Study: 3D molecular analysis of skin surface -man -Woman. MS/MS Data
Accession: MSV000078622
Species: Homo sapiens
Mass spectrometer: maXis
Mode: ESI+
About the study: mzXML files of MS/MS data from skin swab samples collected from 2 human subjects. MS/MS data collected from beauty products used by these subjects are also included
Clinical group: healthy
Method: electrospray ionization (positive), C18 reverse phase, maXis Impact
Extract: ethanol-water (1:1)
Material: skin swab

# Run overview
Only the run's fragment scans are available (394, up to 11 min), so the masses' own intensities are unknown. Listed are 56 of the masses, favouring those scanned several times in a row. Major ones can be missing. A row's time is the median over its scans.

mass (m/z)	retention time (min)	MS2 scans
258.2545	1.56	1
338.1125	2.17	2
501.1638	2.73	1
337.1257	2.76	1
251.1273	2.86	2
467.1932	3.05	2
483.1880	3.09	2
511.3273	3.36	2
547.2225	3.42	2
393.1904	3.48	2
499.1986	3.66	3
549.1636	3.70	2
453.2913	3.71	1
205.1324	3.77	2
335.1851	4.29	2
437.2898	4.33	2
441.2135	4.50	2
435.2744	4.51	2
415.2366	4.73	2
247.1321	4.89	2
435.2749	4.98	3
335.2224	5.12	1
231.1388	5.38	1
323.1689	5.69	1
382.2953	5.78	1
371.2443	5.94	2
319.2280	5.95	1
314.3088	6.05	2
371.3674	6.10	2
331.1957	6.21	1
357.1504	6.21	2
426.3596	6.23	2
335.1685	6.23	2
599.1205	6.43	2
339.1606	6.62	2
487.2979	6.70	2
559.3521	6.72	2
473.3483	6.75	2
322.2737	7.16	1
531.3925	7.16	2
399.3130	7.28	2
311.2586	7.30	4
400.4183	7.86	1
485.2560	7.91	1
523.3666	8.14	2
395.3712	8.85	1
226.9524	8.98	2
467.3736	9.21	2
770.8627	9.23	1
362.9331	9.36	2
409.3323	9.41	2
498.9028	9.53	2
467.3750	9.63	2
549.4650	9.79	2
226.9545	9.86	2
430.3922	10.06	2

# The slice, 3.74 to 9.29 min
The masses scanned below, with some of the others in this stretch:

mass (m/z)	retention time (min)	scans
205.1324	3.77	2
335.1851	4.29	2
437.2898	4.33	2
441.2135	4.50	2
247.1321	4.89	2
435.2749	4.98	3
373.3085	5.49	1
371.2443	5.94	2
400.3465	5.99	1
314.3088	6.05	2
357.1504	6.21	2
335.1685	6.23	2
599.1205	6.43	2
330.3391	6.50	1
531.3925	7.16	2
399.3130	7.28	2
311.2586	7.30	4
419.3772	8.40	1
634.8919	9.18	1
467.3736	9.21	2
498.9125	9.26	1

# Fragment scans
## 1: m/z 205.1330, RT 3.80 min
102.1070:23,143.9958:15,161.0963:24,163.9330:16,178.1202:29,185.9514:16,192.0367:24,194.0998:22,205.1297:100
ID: Tentative composition C10H18N2NaO+. Another ion of the same compound would help confirm this.

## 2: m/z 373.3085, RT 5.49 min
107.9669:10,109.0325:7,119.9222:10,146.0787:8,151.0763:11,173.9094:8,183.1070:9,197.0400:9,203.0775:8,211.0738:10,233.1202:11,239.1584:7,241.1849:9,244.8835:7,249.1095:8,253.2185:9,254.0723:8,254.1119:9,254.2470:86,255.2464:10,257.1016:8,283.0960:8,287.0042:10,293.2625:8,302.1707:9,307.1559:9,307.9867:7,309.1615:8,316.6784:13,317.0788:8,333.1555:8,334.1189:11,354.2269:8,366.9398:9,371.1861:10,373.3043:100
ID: Tentative composition C20H41N2O4+. The call may need more than this one scan.

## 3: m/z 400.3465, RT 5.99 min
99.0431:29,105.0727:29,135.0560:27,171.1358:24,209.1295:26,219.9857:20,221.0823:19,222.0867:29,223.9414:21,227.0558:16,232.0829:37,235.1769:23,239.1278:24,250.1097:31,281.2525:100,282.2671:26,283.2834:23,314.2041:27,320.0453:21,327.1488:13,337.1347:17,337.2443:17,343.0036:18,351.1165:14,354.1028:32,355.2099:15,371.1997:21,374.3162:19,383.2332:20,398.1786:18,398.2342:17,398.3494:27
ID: Tentative composition C23H46NO4+. This scan alone may not settle the call. Some main peaks are unassigned, so the spectrum may be mixed.

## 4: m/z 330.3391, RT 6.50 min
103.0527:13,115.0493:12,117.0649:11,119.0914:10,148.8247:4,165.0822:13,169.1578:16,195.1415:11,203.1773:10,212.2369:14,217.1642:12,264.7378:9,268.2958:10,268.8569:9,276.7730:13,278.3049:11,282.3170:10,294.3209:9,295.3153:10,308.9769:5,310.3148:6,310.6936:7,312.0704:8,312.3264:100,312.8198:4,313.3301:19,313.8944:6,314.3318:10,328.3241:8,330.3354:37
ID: Tentative composition C20H44NO2+. (p = 0.53).
Annotated peaks: 330.3354: C20H44NO2+ precursor; 312.3264: C20H42NO+ loss of H2O; 282.3170: C19H40N+ loss of CH4O2; 212.2369: C14H30N+; 169.1578: C11H21O+

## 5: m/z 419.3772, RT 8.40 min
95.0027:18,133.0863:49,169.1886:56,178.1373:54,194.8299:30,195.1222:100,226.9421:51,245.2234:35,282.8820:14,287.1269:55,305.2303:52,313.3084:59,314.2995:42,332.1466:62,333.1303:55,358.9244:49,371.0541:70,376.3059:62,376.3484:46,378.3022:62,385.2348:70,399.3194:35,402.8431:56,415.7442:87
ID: Tentative composition C24H51O5+. This scan alone may not settle the call. Some main peaks are unassigned, so the spectrum may be mixed.

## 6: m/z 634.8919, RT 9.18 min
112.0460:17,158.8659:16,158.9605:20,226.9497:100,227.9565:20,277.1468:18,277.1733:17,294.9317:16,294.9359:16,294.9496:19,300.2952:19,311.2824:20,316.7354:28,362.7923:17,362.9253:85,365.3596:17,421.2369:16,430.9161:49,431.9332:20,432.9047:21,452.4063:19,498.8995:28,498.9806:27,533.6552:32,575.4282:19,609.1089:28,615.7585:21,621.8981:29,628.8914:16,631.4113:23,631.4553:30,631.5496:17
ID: Reads as inorganic or metal-containing ion. (p = 0.65)

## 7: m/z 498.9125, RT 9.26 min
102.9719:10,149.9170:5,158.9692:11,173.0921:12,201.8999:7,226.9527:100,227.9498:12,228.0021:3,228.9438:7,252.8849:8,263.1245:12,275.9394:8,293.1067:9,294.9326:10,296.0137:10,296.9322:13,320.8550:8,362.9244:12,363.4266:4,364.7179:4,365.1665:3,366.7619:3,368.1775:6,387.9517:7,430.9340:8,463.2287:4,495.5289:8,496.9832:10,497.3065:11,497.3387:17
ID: Reads as inorganic or metal-containing ion. (p = 0.65)

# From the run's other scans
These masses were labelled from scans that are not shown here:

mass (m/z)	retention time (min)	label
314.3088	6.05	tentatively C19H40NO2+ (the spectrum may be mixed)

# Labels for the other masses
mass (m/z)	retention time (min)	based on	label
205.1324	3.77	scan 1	tentatively C10H18N2NaO+
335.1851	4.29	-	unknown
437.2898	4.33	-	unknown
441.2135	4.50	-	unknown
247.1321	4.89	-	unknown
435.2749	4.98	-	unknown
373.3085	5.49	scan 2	tentatively C20H41N2O4+
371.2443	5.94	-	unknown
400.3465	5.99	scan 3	tentatively C23H46NO4+ (the spectrum may be mixed)
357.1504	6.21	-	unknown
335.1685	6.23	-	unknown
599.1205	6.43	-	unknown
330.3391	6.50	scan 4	tentatively C20H44NO2+
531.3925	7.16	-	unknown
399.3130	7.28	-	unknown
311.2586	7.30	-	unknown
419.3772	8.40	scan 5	tentatively C24H51O5+ (the spectrum may be mixed)
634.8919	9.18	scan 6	probably an inorganic or metal-containing ion
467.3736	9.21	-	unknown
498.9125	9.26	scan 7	probably an inorganic or metal-containing ion